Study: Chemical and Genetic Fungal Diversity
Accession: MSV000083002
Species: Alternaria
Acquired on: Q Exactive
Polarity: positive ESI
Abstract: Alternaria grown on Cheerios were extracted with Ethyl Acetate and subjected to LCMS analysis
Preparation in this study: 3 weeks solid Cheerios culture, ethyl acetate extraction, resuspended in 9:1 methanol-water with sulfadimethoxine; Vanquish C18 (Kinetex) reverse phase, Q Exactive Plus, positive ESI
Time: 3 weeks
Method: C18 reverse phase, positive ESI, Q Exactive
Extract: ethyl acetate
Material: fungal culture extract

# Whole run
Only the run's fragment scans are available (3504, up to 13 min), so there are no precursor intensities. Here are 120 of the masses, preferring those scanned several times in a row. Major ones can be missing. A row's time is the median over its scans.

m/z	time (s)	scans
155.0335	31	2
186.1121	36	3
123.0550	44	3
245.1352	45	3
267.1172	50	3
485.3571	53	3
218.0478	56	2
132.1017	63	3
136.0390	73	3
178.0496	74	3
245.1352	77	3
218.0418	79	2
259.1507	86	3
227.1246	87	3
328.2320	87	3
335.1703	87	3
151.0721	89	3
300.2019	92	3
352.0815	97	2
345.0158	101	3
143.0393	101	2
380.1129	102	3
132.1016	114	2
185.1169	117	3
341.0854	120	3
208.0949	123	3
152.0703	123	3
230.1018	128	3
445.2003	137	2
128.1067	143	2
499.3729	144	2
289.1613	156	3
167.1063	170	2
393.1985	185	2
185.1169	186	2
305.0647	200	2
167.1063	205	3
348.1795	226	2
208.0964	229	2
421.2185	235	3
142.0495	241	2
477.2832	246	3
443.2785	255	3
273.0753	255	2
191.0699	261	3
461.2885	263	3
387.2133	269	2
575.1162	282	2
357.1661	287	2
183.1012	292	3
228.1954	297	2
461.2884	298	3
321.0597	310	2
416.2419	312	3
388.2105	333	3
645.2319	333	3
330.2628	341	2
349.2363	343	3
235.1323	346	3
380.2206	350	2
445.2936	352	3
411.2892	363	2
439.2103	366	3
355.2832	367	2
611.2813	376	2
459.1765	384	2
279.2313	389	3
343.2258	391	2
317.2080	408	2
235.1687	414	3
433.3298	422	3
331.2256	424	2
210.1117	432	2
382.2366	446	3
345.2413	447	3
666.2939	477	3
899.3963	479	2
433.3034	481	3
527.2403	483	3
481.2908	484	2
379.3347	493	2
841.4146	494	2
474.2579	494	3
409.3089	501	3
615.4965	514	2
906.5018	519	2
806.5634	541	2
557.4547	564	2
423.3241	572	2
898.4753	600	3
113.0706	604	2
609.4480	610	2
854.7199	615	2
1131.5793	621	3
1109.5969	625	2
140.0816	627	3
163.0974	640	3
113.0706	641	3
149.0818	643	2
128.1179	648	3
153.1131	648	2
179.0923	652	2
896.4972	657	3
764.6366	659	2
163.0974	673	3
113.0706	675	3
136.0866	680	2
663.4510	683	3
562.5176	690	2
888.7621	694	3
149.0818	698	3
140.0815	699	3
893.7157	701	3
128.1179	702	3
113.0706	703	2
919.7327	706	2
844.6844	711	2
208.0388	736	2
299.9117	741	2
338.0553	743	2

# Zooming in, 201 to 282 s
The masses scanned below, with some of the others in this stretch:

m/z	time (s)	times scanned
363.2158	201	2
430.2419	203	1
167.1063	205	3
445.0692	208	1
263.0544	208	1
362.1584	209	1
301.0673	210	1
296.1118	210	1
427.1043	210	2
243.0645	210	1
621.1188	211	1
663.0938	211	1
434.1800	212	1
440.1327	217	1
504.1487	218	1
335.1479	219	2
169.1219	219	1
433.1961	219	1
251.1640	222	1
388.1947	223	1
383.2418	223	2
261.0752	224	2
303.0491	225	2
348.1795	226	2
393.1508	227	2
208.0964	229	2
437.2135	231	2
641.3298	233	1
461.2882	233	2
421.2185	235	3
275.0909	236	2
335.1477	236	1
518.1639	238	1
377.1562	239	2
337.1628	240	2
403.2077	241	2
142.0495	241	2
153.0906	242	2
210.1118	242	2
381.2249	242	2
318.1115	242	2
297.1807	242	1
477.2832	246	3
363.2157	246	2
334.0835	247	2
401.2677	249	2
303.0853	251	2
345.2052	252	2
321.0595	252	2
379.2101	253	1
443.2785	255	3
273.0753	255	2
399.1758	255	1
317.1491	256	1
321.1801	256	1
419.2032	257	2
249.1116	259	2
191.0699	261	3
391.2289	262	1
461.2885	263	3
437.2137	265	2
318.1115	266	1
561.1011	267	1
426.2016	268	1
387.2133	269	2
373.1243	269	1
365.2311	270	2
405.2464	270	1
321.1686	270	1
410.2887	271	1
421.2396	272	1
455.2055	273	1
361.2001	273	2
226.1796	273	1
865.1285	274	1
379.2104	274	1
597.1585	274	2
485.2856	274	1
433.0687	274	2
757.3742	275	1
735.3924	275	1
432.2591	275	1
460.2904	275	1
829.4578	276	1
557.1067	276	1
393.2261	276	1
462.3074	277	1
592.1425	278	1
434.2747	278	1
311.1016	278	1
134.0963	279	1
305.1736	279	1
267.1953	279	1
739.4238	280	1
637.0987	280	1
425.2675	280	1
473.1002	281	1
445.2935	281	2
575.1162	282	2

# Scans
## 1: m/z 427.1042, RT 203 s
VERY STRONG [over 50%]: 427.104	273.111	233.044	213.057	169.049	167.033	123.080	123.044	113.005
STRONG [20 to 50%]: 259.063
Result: C19H23O9S+; most likely C19H22O9S as [M+H]+. No structure assigned. (p = 0.97).
Peak assignments: 113.005 = C5H5OS+ | 123.044 = C7H7O2+ | 123.080 = C8H11O+ | 167.033 = C8H7O4+ | 169.049 = C8H9O4+ | 213.057 = C10H13O3S+ | 233.044 = C12H9O5+ | 259.063 = C11H15O5S+ | 273.111 = C16H17O4+ | 427.104 = precursor
Structure candidates for C19H22O9S [M+H]+, most likely first: 0.20 Cyclosulfoxicurvularin, CC1CCCC2C(C(=O)c3c(O)cc(O)cc3CC(=O)O1)C(O)(C(=O)O)C[S+]2[O-] | 0.80 other

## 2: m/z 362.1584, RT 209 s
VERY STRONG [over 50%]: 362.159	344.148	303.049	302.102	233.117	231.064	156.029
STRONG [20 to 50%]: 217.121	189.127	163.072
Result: C19H24NO6+; most likely C19H23NO6 as [M+H]+. No structure assigned. (p = 0.93).
Peak assignments: 156.029 = C6H6NO4+ | 189.127 = C13H17O+ | 217.121 = C14H17O2+ | 231.064 = C13H11O4+ | 233.117 = C14H17O3+ | 302.102 = C16H16NO5+ loss of C3H8O | 344.148 = C19H22NO5+ loss of H2O | 362.159 = precursor

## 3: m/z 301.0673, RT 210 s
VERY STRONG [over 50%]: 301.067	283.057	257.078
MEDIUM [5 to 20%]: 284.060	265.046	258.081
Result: C14H14NaO6+; most likely C14H14O6 as [M+Na]+. No structure assigned. (p = 0.97).
Peak assignments: 257.078 = C13H14NaO4+ loss of CO2 | 283.057 = C14H12NaO5+ loss of H2O | 301.067 = precursor
Structure candidates for C14H14O6 [M+Na]+, most likely first: 0.12 Alternarienonic acid, COc1cc(O)c(C(=O)O)c(C2=C(C)CC(O)C2=O)c1 | 0.03 COc1cc(O)c2c(c1)C(C(=O)O)=C(C)CC(O)C2=O | 0.85 other

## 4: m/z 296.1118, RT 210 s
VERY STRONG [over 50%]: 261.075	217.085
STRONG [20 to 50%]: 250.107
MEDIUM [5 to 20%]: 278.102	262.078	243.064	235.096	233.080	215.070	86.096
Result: Appears at about the same time as scan 3, and the two masses fit one molecule, C14H14O6, as [M+Na]+ there and [M+NH4]+ here. The ion is then C14H18NO6+.
Peak assignments: 215.070 = C13H11O3+ | 217.085 = C13H13O3+ loss of CH5NO3 | 233.080 = C13H13O4+ loss of CH5NO2 | 235.096 = C13H15O4+ loss of CH3NO2 | 243.064 = C14H11O4+ loss of 2 H2O + NH3 | 250.107 = C13H16NO4+ loss of CH2O2 | 261.075 = C14H13O5+ loss of H2O + NH3 | 278.102 = C14H16NO5+ loss of H2O

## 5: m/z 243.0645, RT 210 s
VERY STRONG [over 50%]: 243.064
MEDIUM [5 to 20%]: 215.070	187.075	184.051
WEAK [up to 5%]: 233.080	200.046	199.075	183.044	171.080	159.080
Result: Ion formula C14H11O4+; adduct and structure open. Possibly formed in the source. (p = 1.00).
Peak assignments: 159.080 = C11H11O+ loss of C3O3 | 171.080 = C12H11O+ loss of C2O3 | 183.044 = C12H7O2+ loss of C2H4O2 | 184.051 = C12H8O2+• | 187.075 = C12H11O2+ loss of C2O2 | 199.075 = C13H11O2+ loss of CO2 | 200.046 = C12H8O3+• | 215.070 = C13H11O3+ loss of CO | 243.064 = precursor

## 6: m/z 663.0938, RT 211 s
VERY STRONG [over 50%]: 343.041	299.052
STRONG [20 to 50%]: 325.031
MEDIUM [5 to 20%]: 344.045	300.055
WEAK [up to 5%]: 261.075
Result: Ion formula C30H24NaO16+; adduct and structure open. (p = 0.97).
Peak assignments: 261.075 = C14H13O5+ | 299.052 = C14H12NaO6+ | 325.031 = C15H10NaO7+ | 343.041 = C15H12NaO8+

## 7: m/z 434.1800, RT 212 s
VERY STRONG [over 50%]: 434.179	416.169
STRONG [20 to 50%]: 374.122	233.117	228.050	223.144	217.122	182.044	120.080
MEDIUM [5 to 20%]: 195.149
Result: C22H28NO8+; most likely C22H27NO8 as [M+H]+. No structure assigned. (p = 0.82).
Peak assignments: 120.080 = C8H10N+ | 182.044 = C8H8NO4+ | 217.122 = C14H17O2+ | 228.050 = C9H10NO6+ | 233.117 = C14H17O3+ | 374.122 = C19H20NO7+ loss of C3H8O | 416.169 = C22H26NO7+ loss of H2O | 434.179 = precursor

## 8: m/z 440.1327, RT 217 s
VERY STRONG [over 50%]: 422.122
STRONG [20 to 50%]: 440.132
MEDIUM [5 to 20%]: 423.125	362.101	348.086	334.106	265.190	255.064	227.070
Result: Ion formula probably C23H22NO8+. (p = 0.65).
Peak assignments: 227.070 = C14H11O3+ | 255.064 = C15H11O4+ | 334.106 = C20H16NO4+ | 348.086 = C20H14NO5+ loss of C3H8O3 | 362.101 = C21H16NO5+ loss of C2H6O3 | 422.122 = C23H20NO7+ loss of H2O | 440.132 = precursor

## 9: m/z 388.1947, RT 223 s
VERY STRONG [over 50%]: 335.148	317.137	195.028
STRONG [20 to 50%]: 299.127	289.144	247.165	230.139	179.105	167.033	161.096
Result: Ion formula C18H30NO8+; adduct and structure open. (p = 0.99).
Peak assignments: 161.096 = C11H13O+ | 167.033 = C8H7O4+ | 179.105 = C11H15O2+ | 195.028 = C9H7O5+ | 230.139 = C11H20NO4+ | 289.144 = C17H21O4+ | 299.127 = C18H19O4+ | 317.137 = C18H21O5+ | 335.148 = C18H23O6+ loss of 2 H2O + NH3

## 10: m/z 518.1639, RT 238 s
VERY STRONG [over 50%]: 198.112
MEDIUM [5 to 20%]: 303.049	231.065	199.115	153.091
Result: The ion is best explained as C25H28NO11+.
Peak assignments: 153.091 = C9H13O2+ | 198.112 = C10H16NO3+ | 231.065 = C13H11O4+ | 303.049 = C15H11O7+

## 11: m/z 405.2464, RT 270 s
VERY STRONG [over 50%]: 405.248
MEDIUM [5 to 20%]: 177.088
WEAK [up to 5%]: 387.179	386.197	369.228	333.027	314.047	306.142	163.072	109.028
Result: C19H34N4NaO4+; most likely C19H34N4O4 as [M+Na]+. No structure assigned. (p = 0.92). Likely class: Carboxylic acids and derivatives. This ion alone may not settle the call.
Peak assignments: 109.028 = C6H5O2+ | 163.072 = C8H12NaO2+ | 177.088 = C9H14NaO2+ | 306.142 = C13H21N3NaO4+ loss of C6H13N | 405.248 = precursor

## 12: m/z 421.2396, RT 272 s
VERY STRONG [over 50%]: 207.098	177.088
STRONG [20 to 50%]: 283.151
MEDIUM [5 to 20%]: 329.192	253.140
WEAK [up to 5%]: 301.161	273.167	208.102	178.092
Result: [M+H]+ of C16H32N6O7, probably COCOCN(COC)c1nc(N(COC)COC)nc(N(COC)COC)n1. (p = 0.76). Likely class: Organonitrogen compounds.
Peak assignments: 177.088 = C7H9N6+ | 207.098 = C8H11N6O+ | 273.167 = C10H21N6O3+ | 301.161 = C11H21N6O4+ | 329.192 = C13H25N6O4+ loss of C3H8O3
Structure candidates for C16H32N6O7 [M+H]+, most likely first: 0.76 COCOCN(COC)c1nc(N(COC)COC)nc(N(COC)COC)n1 | 0.24 other

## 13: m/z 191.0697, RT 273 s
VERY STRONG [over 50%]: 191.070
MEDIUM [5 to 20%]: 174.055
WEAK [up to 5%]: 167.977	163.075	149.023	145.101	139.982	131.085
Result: Ion formula probably C11H11O3+. This scan alone may not settle the call.

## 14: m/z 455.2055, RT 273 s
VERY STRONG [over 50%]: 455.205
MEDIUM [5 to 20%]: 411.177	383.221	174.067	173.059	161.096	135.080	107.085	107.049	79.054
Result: Ion formula probably C26H31O7+. (p = 0.51).
Peak assignments: 79.054 = C6H7+ | 107.049 = C7H7O+ | 107.085 = C8H11+ | 135.080 = C9H11O+ | 161.096 = C11H13O+ | 173.059 = C11H9O2+ | 174.067 = C11H10O2+• | 383.221 = C24H31O4+ loss of C2O3 | 455.205 = precursor
Structure candidates for C26H30O7 [M+H]+, most likely first: 0.14 Bulgarialactone D, CCC(C)C=CC=CC=CC(=O)C=C(O)C1=C2CC3=C(COC(CO)C3)C(=O)C2(C)OC1=O | 0.04 CC(O)CC1=CC2=CC(=O)C3(C)OC(=O)C(C(=O)C=CC=CC=CC(C)C(C)O)C3C2=CO1 (in silico) | 0.82 other

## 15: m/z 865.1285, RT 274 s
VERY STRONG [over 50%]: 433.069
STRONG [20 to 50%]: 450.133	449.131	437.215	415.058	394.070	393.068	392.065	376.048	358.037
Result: Ion formula probably C38H33N4O16S2+. This scan alone may not settle the call. (p = 0.80)

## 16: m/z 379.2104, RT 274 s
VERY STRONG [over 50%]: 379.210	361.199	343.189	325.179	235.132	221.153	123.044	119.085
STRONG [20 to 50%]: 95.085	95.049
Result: Ion formula C21H31O6+; adduct and structure open. (p = 1.00).
Peak assignments: 95.049 = C6H7O+ | 95.085 = C7H11+ | 119.085 = C9H11+ | 123.044 = C7H7O2+ | 221.153 = C14H21O2+ | 235.132 = C14H19O3+ | 325.179 = C21H25O3+ loss of 3 H2O | 343.189 = C21H27O4+ loss of 2 H2O | 379.210 = precursor

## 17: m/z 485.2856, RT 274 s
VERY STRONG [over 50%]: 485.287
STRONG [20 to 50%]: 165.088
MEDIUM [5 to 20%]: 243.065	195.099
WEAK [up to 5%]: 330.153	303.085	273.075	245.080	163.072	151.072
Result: Ion formula probably C27H42NaO6+. (p = 0.51).
Peak assignments: 151.072 = C7H12NaO2+ | 163.072 = C8H12NaO2+ | 165.088 = C8H14NaO2+ | 195.099 = C9H16NaO3+ | 243.065 = C14H11O4+ | 245.080 = C14H13O4+ | 485.287 = precursor

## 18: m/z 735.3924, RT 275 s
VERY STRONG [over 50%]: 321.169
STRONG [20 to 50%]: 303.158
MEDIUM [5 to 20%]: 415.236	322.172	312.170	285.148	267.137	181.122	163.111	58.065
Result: Fragments with one fitting formula: 163.111 C11H15O+, 58.065 C3H8N+.

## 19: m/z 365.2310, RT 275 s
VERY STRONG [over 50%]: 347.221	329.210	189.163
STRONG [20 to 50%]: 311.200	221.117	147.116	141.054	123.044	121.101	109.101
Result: Ion formula C21H33O5+; adduct and structure open. (p = 1.00).
Peak assignments: 109.101 = C8H13+ | 121.101 = C9H13+ | 123.044 = C7H7O2+ | 141.054 = C7H9O3+ | 147.116 = C11H15+ | 189.163 = C14H21+ | 221.117 = C13H17O3+ | 311.200 = C21H27O2+ loss of 3 H2O | 329.210 = C21H29O3+ loss of 2 H2O | 347.221 = C21H31O4+ loss of H2O

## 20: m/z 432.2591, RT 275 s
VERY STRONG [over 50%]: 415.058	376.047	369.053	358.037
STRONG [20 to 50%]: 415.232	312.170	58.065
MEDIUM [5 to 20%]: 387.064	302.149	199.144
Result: Ion formula C22H34N5O4+; adduct and structure open. This scan alone may not settle the call. Some main peaks are unassigned, so the spectrum may be mixed.

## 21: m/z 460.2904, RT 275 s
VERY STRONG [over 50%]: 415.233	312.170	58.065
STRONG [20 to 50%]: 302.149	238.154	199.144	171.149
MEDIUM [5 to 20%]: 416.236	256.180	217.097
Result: Mass differences fit C2H7N to 415.233. Fragments with one fitting formula: 171.149 C9H19N2O+, 58.065 C3H8N+. Formula candidates: C24H38N5O4+ 0.24.

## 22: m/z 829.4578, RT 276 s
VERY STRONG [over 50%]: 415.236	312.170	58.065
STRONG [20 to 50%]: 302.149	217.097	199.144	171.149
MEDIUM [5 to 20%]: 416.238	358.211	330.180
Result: Ion formula probably C44H61N8O8+. (p = 0.81).
Peak assignments: 58.065 = C3H8N+ | 171.149 = C9H19N2O+ | 199.144 = C10H19N2O2+ | 217.097 = C12H13N2O2+ | 302.149 = C16H20N3O3+ | 312.170 = C18H22N3O2+ | 330.180 = C18H24N3O3+ | 358.211 = C20H28N3O3+

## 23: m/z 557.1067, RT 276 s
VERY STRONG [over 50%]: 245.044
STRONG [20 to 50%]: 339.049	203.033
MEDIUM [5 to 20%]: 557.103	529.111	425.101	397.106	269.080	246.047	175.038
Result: C30H21O11+; most likely C30H20O11 as [M+H]+. No structure assigned. (p = 0.85).
Peak assignments: 175.038 = C10H7O3+ | 203.033 = C11H7O4+ | 245.044 = C13H9O5+ | 269.080 = C16H13O4+ | 339.049 = C18H11O7+ | 397.106 = C25H17O5+ | 425.101 = C26H17O6+ | 529.111 = C29H21O10+ loss of CO | 557.103 = precursor

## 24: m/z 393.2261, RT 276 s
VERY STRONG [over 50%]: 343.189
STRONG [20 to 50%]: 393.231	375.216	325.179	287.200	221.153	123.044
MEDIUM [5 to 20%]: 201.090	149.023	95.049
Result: Ion formula C22H33O6+; adduct and structure open. (p = 1.00).
Peak assignments: 95.049 = C6H7O+ | 123.044 = C7H7O2+ | 149.023 = C8H5O3+ | 201.090 = C13H13O2+ | 221.153 = C14H21O2+ | 287.200 = C19H27O2+ | 325.179 = C21H25O3+ | 343.189 = C21H27O4+ | 375.216 = C22H31O5+ loss of H2O

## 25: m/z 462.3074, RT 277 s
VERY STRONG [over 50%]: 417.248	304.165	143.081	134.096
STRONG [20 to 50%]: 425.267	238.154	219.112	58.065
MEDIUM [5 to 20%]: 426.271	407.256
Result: Fragments with one fitting formula: 143.081 C6H11N2O2+, 134.096 C9H12N+, 58.065 C3H8N+.

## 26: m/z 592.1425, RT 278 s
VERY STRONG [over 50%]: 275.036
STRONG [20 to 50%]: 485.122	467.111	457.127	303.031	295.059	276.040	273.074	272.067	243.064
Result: Ion formula probably C30H26NO12+. (p = 0.76).
Peak assignments: 243.064 = C14H11O4+ | 272.067 = C15H12O5+• | 295.059 = C17H11O5+ | 457.127 = C27H21O7+ | 467.111 = C28H19O7+ | 485.122 = C28H21O8+

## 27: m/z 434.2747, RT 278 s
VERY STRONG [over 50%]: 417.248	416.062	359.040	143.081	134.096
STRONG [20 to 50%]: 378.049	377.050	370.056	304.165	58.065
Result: C22H36N5O4+; most likely C22H32N4O4 as [M+NH4]+. No structure assigned. (p = 0.98).
Peak assignments: 58.065 = C3H8N+ | 134.096 = C9H12N+ | 143.081 = C6H11N2O2+ | 304.165 = C16H22N3O3+ | 417.248 = C22H33N4O4+ loss of NH3

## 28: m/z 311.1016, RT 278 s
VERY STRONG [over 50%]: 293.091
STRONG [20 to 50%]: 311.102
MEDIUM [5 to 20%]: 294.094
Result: C17H15N2O4+; most likely C17H14N2O4 as [M+H]+. No structure assigned. (p = 0.86).
Peak assignments: 293.091 = C17H13N2O3+ loss of H2O | 311.102 = precursor
Structure candidates for C17H14N2O4 [M+H]+, most likely first: 0.41 COc1cc(C=Cc2nc3c(C(=O)O)cccc3[nH]2)ccc1O | 0.59 other

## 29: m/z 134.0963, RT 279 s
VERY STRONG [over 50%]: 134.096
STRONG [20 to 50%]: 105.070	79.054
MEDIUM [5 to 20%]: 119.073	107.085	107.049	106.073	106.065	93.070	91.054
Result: Ion formula C9H12N+; adduct and structure open. Possibly formed in the source. (p = 1.00).
Peak assignments: 79.054 = C6H7+ loss of C3H5N | 91.054 = C7H7+ loss of C2H5N | 93.070 = C7H9+ loss of C2H3N | 105.070 = C8H9+ loss of CH3N | 106.065 = C7H8N+ loss of C2H4 | 107.085 = C8H11+ loss of HCN | 119.073 = C8H9N+• | 134.096 = precursor

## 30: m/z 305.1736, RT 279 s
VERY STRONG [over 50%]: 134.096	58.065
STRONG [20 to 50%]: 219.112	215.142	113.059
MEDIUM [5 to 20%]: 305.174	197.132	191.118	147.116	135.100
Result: Ion formula C18H25O4+; adduct and structure open. This scan alone may not settle the call. Some main peaks are unassigned, so the spectrum may be mixed.

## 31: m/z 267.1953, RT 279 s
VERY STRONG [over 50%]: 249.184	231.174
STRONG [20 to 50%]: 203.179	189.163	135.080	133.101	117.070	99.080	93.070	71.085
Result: C16H27O3+; most likely C16H26O3 as [M+H]+. No structure assigned. (p = 0.79).
Peak assignments: 71.085 = C5H11+ | 93.070 = C7H9+ | 99.080 = C6H11O+ | 117.070 = C9H9+ | 133.101 = C10H13+ | 135.080 = C9H11O+ | 189.163 = C14H21+ loss of C2H6O3 | 203.179 = C15H23+ loss of CH2O2 + H2O | 231.174 = C16H23O+ loss of 2 H2O | 249.184 = C16H25O2+ loss of H2O

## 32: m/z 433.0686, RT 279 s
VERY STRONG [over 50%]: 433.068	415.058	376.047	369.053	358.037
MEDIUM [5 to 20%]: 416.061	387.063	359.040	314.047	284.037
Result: C19H17N2O8S+; most likely C19H16N2O8S as [M+H]+. No structure assigned. This scan alone may not settle the call. (p = 0.72).
Peak assignments: 284.037 = C15H10NO3S+ | 314.047 = C16H12NO4S+ | 358.037 = C17H12NO6S+ loss of C2H5NO2 | 369.053 = C18H13N2O5S+ loss of CH2O2 + H2O | 376.047 = C17H14NO7S+ loss of C2H3NO | 387.063 = C18H15N2O6S+ loss of CH2O2 | 415.058 = C19H15N2O7S+ loss of H2O | 433.068 = precursor

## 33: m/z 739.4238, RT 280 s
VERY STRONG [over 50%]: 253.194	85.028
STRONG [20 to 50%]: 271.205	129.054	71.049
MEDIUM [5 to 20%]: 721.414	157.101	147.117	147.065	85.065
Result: [M+H]+ of C39H62O13; a weak lead is CC1OC(OC2C(OC3CCC4(C)C(=CCC5C4CCC4(C)C5CC5OC6(CCC(CO)CO6)C(C)C54)C3)OC(CO)C(O)C2O)C(O)C(O)C1O or something close to it. (p = 0.52).
Peak assignments: 71.049 = C4H7O+ | 85.028 = C4H5O2+ | 85.065 = C5H9O+ | 129.054 = C6H9O3+ | 147.065 = C6H11O4+ | 147.117 = C11H15+ | 157.101 = C12H13+ | 253.194 = C19H25+ | 271.205 = C19H27O+ | 721.414 = C39H61O12+ loss of H2O

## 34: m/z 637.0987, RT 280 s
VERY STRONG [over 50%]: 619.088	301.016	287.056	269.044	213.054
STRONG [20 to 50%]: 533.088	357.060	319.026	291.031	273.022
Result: Ion formula probably C31H25O13S+. (p = 0.77).
Peak assignments: 213.054 = C13H9O3+ | 269.044 = C15H9O5+ | 273.022 = C14H9O4S+ | 291.031 = C14H11O5S+ | 301.016 = C15H9O5S+ | 319.026 = C15H11O6S+ | 357.060 = C18H13O8+ | 533.088 = C28H21O9S+ | 619.088 = C31H23O12S+ loss of H2O

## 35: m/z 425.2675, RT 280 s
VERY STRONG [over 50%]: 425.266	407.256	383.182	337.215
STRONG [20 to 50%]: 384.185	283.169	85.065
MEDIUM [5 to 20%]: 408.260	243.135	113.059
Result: Ion formula probably C27H37O4+. This scan alone may not settle the call. (p = 0.81).
Peak assignments: 85.065 = C5H9O+ | 113.059 = C6H9O2+ | 283.169 = C19H23O2+ | 337.215 = C23H29O2+ loss of C4H8O2 | 407.256 = C27H35O3+ loss of H2O | 425.266 = precursor

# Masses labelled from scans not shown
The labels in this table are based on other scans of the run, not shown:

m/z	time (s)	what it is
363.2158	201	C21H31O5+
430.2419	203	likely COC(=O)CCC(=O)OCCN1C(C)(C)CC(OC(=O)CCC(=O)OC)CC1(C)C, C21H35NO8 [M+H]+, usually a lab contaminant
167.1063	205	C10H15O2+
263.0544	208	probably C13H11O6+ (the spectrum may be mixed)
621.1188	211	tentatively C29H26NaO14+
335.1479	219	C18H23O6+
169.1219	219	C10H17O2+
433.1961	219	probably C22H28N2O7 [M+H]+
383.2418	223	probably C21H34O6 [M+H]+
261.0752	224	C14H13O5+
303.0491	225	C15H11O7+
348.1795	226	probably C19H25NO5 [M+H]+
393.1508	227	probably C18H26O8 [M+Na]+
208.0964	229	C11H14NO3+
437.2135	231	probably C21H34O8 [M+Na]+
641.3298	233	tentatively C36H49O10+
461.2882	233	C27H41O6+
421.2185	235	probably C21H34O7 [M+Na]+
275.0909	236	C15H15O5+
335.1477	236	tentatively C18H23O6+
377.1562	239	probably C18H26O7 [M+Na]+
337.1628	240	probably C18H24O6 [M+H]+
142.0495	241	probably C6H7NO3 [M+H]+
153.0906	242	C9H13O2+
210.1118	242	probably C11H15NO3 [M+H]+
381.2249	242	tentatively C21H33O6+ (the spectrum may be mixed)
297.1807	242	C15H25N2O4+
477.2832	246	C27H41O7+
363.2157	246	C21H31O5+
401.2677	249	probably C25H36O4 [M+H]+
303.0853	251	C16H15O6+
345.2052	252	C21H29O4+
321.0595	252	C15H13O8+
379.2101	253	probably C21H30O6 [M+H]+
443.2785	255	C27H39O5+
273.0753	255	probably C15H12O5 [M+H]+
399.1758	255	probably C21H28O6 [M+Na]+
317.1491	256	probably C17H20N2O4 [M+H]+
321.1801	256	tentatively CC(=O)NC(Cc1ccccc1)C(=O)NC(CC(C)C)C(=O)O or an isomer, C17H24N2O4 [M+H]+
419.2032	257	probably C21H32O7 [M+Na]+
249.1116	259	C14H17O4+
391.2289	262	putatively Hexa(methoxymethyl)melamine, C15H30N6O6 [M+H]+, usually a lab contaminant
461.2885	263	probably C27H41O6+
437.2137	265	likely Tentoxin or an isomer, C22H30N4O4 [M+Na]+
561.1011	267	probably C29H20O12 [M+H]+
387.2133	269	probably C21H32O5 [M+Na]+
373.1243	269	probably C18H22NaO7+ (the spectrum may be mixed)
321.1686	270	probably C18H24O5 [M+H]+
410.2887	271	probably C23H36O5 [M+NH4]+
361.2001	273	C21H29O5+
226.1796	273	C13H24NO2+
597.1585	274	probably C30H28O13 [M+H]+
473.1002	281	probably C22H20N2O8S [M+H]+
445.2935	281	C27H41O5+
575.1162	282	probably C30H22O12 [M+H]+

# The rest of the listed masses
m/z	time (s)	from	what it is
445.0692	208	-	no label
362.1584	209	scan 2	probably C19H23NO6 [M+H]+
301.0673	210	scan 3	probably C14H14O6 [M+Na]+
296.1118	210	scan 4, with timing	probably [M+NH4]+ of the molecule that gives 301.0673 (C14H14O6)
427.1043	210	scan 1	probably C19H22O9S [M+H]+
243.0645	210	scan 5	C14H11O4+
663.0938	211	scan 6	C30H24NaO16+
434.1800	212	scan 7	probably C22H27NO8 [M+H]+
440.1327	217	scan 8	tentatively C23H22NO8+
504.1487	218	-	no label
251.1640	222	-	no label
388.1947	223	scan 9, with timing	probably [M+NH4]+ of the molecule that gives 393.1508 (C18H26O8)
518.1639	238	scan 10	C25H28NO11+
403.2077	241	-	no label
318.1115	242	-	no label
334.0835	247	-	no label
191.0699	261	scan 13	tentatively C11H11O3+
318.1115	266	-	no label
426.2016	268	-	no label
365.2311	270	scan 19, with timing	probably [M+H]+ of the molecule that gives 387.2133 (C21H32O5)
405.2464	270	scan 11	probably C19H34N4O4 [M+Na]+
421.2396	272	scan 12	likely COCOCN(COC)c1nc(N(COC)COC)nc(N(COC)COC)n1, C16H32N6O7 [M+H]+, usually a lab contaminant
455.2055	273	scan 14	tentatively C26H31O7+
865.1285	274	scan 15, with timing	probably [2M+H]+ of the molecule that gives 433.0687 (C19H16N2O8S)
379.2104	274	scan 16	C21H31O6+
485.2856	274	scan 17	tentatively C27H42NaO6+
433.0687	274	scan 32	probably C19H16N2O8S [M+H]+
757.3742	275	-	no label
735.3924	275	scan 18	no label
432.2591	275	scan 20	probably C22H34N5O4+ (the spectrum may be mixed)
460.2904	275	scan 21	no label
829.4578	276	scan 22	tentatively C44H61N8O8+
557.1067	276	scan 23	probably C30H20O11 [M+H]+
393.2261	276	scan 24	C22H33O6+
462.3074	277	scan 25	no label
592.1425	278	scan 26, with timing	probably [M+NH4]+ of the molecule that gives 575.1162 (C30H22O12)
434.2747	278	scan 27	probably C22H32N4O4 [M+NH4]+
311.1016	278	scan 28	probably C17H14N2O4 [M+H]+
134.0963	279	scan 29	C9H12N+
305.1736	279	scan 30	probably C18H25O4+ (the spectrum may be mixed)
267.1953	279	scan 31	probably C16H26O3 [M+H]+
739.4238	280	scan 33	tentatively CC1OC(OC2C(OC3CCC4(C)C(=CCC5C4CCC4(C)C5CC5OC6(CCC(CO)CO6)C(C)C54)C3)OC(CO)C(O)C2O)C(O)C(O)C1O or an isomer, C39H62O13 [M+H]+
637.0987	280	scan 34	tentatively C31H25O13S+
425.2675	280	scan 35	tentatively C27H37O4+

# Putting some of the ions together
- At 210 s, 2 masses probably come from one molecule, C14H14O6: 301.0673 [M+Na]+ and 296.1118 [M+NH4]+.
- At 227 s, 2 masses probably come from one molecule, C18H26O8: 393.1508 [M+Na]+ and 388.1947 [M+NH4]+.
- At 269 s, 2 masses probably come from one molecule, C21H32O5: 387.2133 [M+Na]+ and 365.2311 [M+H]+.
- At 274 s, 2 masses probably come from one molecule, C19H16N2O8S: 433.0687 [M+H]+ and 865.1285 [2M+H]+.
- At 282 s, 2 masses probably come from one molecule, C30H22O12: 575.1162 [M+H]+ and 592.1425 [M+NH4]+.